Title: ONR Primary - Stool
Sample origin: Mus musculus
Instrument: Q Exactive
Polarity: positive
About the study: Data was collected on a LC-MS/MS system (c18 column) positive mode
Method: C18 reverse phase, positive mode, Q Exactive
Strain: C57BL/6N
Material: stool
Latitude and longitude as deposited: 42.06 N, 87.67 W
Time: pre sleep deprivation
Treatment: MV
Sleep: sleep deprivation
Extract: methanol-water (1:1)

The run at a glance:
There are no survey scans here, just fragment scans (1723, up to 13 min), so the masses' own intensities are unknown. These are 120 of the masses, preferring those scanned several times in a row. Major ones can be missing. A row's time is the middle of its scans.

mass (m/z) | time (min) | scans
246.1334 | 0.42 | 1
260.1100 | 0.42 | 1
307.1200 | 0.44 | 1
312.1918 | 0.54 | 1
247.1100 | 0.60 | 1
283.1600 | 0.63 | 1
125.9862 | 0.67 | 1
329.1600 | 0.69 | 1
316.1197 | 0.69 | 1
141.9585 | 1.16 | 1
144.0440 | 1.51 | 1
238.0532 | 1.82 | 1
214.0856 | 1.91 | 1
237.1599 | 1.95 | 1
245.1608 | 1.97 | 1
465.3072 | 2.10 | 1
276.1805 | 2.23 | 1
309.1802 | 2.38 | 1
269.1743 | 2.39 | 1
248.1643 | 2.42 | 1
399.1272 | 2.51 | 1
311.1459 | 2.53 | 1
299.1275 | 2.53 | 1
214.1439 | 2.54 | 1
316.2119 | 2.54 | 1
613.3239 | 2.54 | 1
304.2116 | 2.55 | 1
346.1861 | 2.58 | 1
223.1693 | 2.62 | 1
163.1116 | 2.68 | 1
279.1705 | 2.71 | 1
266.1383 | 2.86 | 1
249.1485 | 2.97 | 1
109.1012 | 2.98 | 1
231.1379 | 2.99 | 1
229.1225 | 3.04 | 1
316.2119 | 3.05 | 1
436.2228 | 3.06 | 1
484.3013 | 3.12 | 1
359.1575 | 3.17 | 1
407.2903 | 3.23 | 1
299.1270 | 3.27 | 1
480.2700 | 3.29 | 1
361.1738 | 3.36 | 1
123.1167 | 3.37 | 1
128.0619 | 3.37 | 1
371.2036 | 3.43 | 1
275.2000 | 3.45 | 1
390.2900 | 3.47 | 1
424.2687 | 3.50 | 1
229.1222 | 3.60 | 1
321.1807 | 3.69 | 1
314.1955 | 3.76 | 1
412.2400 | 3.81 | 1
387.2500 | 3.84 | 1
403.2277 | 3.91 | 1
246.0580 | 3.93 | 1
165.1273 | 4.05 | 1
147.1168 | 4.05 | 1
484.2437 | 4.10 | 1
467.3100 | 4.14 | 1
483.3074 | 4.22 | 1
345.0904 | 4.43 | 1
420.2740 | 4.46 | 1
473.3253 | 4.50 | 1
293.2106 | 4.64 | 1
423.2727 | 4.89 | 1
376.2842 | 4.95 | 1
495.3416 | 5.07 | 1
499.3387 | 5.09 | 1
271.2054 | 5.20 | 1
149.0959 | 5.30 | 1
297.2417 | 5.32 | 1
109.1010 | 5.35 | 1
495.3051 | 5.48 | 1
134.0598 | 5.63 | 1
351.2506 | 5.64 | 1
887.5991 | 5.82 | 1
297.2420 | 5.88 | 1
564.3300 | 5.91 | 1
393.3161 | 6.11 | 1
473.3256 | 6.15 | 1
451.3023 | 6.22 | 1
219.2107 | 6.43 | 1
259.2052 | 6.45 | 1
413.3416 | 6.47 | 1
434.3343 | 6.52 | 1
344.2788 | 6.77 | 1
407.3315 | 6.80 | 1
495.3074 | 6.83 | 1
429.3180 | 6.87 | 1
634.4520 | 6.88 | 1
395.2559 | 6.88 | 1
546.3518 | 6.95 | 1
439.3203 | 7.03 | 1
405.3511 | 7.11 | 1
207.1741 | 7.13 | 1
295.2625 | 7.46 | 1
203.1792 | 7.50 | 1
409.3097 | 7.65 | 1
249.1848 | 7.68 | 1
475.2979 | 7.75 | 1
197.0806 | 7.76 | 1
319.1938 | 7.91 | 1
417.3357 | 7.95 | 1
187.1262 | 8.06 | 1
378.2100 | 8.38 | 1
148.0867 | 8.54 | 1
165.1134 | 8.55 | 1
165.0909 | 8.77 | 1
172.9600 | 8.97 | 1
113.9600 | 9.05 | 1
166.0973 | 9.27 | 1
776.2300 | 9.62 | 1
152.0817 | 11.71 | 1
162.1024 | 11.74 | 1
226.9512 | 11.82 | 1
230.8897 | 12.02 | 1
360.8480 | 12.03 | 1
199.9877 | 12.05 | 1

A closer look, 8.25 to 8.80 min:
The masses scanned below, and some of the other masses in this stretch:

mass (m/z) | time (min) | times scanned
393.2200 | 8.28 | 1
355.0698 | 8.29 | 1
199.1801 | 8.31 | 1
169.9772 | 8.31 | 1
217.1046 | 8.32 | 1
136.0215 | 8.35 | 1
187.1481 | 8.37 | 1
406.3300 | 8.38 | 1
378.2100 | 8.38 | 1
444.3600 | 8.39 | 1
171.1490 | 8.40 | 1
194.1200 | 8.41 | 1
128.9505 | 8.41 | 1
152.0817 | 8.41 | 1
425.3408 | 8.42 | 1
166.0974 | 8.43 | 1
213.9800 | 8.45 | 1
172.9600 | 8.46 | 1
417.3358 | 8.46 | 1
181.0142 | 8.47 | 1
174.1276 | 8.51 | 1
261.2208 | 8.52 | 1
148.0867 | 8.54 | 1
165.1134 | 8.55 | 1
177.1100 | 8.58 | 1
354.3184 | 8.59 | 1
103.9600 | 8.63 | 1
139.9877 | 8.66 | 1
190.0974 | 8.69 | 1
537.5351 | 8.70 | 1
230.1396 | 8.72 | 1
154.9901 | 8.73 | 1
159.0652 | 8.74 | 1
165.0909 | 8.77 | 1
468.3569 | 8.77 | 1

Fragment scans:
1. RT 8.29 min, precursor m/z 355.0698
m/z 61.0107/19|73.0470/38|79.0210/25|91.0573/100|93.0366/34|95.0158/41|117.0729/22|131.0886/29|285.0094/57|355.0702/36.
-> No confident formula. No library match.

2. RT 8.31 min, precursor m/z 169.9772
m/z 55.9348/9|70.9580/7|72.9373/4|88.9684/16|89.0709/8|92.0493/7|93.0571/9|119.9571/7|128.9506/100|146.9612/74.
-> Reads as inorganic or metal-containing ion. Confidence 0.80.

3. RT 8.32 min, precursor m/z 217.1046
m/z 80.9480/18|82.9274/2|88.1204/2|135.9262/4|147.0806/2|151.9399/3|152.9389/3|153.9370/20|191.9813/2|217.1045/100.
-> Reads as inorganic or metal-containing ion. Confidence 0.80.

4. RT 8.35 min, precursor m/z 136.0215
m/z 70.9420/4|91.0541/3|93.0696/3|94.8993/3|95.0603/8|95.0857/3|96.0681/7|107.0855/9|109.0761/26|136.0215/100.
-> Reads as inorganic or metal-containing ion. This scan alone may not settle the call. Confidence 0.78.

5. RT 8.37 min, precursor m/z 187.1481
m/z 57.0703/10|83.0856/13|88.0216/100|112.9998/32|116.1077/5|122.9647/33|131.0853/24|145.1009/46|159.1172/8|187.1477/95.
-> The ion is C14H19+.

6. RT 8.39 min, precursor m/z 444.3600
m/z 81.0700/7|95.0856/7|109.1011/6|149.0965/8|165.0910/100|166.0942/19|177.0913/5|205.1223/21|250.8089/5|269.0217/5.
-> By mass alone: 149.0965 C10H13O+, 109.1011 C8H13+, 95.0856 C7H11+, 81.0700 C6H9+. Ranked ion formulas (unconfirmed): C25H51NO3P+ 0.16. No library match.

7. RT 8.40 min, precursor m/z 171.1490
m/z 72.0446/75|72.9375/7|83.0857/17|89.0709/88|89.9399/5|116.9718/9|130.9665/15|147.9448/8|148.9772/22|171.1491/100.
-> Tentatively 3-Cyclohexyl-1,1-dimethylurea, CN(C)C(=O)NC1CCCCC1 (C9H18N2O, [M+H]+). Confidence 0.58.
Candidates for C9H18N2O [M+H]+, with the chance of each:
3-Cyclohexyl-1,1-dimethylurea, CN(C)C(=O)NC1CCCCC1 0.58
not listed 0.42
Annotated peaks:
m/z 72.0446 C3H6NO+ (loss of C6H13N)
m/z 83.0857 C6H11+ (loss of C3H8N2O)
m/z 89.0709 C3H9N2O+ (loss of C6H10)
m/z 171.1491 C9H19N2O+ precursor

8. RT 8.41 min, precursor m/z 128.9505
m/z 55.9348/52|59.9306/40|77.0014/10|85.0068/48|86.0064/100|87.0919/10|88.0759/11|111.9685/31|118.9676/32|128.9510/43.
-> Reads as inorganic or metal-containing ion. Confidence 0.80.

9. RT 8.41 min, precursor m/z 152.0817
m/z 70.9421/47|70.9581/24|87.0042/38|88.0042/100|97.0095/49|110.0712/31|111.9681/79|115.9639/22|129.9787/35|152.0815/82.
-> Tentative composition C7H10N3O+. Some main peaks are unassigned, so the spectrum may be mixed.

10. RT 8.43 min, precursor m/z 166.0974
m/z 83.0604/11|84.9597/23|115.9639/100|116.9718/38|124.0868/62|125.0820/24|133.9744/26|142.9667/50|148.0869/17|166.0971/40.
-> Tentative composition C8H12N3O+. Some main peaks are unassigned, so the spectrum may be mixed.

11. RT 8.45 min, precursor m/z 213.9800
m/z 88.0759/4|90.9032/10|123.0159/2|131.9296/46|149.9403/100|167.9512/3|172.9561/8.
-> Reads as inorganic or metal-containing ion. Confidence 0.80.

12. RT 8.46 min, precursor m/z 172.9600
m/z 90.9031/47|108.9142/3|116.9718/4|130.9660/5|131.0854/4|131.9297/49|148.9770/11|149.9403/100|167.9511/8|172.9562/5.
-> Reads as inorganic or metal-containing ion. Confidence 0.80.

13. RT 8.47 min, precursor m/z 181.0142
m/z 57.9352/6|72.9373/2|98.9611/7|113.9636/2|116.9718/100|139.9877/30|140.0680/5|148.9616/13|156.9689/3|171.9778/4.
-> Reads as inorganic or metal-containing ion. Confidence 0.80.

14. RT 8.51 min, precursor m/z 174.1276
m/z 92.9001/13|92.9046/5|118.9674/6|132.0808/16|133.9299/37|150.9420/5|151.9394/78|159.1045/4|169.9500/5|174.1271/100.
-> Tentative composition C12H16N+.

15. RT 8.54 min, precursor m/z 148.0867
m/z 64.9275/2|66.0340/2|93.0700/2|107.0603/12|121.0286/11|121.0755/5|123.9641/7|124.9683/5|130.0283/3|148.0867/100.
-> Tentative composition C8H10N3+.

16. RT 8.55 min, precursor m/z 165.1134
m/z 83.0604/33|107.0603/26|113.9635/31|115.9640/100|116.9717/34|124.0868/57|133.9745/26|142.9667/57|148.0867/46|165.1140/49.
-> Tentative composition C8H13N4+. Some main peaks are unassigned, so the spectrum may be mixed.

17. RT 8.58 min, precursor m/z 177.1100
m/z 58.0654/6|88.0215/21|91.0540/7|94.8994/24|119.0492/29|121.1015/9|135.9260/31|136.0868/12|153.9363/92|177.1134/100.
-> By mass alone: 58.0654 C3H8N+. No confident formula. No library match.

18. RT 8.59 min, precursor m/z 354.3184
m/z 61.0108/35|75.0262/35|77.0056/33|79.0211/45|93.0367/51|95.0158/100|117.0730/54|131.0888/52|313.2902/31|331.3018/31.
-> No confident formula. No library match.

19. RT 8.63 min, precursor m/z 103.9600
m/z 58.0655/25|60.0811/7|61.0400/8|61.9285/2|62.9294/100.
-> Reads as inorganic or metal-containing ion. Confidence 0.80.

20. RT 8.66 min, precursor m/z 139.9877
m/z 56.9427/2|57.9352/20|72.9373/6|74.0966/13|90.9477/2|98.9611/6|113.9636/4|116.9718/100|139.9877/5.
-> Reads as inorganic or metal-containing ion. This scan alone may not settle the call. Confidence 0.78.

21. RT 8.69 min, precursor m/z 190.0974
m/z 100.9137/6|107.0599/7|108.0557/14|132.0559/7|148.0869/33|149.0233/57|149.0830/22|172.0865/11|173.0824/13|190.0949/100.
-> Mass differences fit H2O to 172.0865, C2H2O to 148.0869. By mass alone: 172.0865 C10H10N3+, 148.0869 C8H10N3+, 132.0559 C7H6N3+, 108.0557 C5H6N3+, 107.0599 C6H7N2+. No confident formula. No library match.

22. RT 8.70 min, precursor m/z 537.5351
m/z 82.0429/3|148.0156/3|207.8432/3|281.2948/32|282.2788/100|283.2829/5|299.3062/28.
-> Tentatively N-[2-(hexadecanoylamino)ethyl]hexadecanamide, CCCCCCCCCCCCCCCC(=O)NCCNC(=O)CCCCCCCCCCCCCCC or a related isomer (C34H68N2O2, [M+H]+). Confidence 0.68.
Annotated peaks:
m/z 281.2948 C18H37N2+
m/z 282.2788 C18H36NO+
m/z 299.3062 C18H39N2O+

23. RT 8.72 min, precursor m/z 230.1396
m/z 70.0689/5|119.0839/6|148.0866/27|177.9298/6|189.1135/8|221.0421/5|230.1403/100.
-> Ion C12H16N5+, likely [M+H]+ of C12H15N5; structure open. Confidence 0.71.
Annotated peaks:
m/z 148.0866 C8H10N3+ (loss of C4H6N2)
m/z 189.1135 C10H13N4+ (loss of C2H3N)
m/z 230.1403 C12H16N5+ precursor

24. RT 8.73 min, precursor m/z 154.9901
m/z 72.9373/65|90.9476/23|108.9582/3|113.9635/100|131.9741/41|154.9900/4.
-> Reads as inorganic or metal-containing ion. Confidence 0.80.

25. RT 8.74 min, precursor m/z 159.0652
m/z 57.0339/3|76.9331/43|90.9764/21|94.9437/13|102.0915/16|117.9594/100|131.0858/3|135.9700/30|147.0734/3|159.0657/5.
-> Reads as inorganic or metal-containing ion. This scan alone may not settle the call. Confidence 0.78.

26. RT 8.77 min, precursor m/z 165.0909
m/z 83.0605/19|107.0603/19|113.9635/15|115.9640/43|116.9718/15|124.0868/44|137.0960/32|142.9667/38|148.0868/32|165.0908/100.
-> The ion is C10H13O2+.

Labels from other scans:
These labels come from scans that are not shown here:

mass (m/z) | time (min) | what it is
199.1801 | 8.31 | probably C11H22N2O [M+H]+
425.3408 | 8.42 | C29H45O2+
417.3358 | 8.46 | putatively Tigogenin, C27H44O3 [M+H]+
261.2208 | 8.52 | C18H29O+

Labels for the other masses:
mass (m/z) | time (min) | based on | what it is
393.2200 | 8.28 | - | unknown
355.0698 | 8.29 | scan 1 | unknown
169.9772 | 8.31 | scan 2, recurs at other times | probably an inorganic or metal-containing ion (perhaps background, or a peak's tail)
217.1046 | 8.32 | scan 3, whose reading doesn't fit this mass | unknown
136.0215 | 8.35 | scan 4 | probably an inorganic or metal-containing ion
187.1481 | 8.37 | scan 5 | probably C14H19+
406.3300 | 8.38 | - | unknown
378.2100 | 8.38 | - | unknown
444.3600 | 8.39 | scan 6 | unknown
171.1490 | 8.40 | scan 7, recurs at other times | tentatively 3-Cyclohexyl-1,1-dimethylurea, C9H18N2O [M+H]+ (perhaps background, or a peak's tail)
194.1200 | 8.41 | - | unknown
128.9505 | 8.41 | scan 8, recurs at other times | probably an inorganic or metal-containing ion (perhaps background, or a peak's tail)
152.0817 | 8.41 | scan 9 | tentatively C7H10N3O+ (the spectrum may be mixed)
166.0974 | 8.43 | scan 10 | tentatively C8H12N3O+ (the spectrum may be mixed)
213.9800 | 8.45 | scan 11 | probably an inorganic or metal-containing ion
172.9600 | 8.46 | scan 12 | probably an inorganic or metal-containing ion
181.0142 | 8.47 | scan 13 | probably an inorganic or metal-containing ion
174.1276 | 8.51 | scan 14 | tentatively C12H16N+
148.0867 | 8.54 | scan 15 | tentatively C8H10N3+
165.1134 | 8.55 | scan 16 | tentatively C8H13N4+ (the spectrum may be mixed)
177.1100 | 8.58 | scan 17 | unknown
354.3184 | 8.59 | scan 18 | unknown
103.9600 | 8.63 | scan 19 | probably an inorganic or metal-containing ion
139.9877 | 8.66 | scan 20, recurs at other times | probably an inorganic or metal-containing ion (perhaps background, or a peak's tail)
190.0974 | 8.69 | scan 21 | unknown
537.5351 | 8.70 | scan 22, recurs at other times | tentatively N-[2-(hexadecanoylamino)ethyl]hexadecanamide or an isomer, C34H68N2O2 [M+H]+, usually a lab contaminant (perhaps background, or a peak's tail)
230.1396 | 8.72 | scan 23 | probably C12H15N5 [M+H]+
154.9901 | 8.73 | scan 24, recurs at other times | probably an inorganic or metal-containing ion (perhaps background, or a peak's tail)
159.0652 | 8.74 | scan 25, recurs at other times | probably an inorganic or metal-containing ion (perhaps background, or a peak's tail)
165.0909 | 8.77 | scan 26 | probably C10H13O2+
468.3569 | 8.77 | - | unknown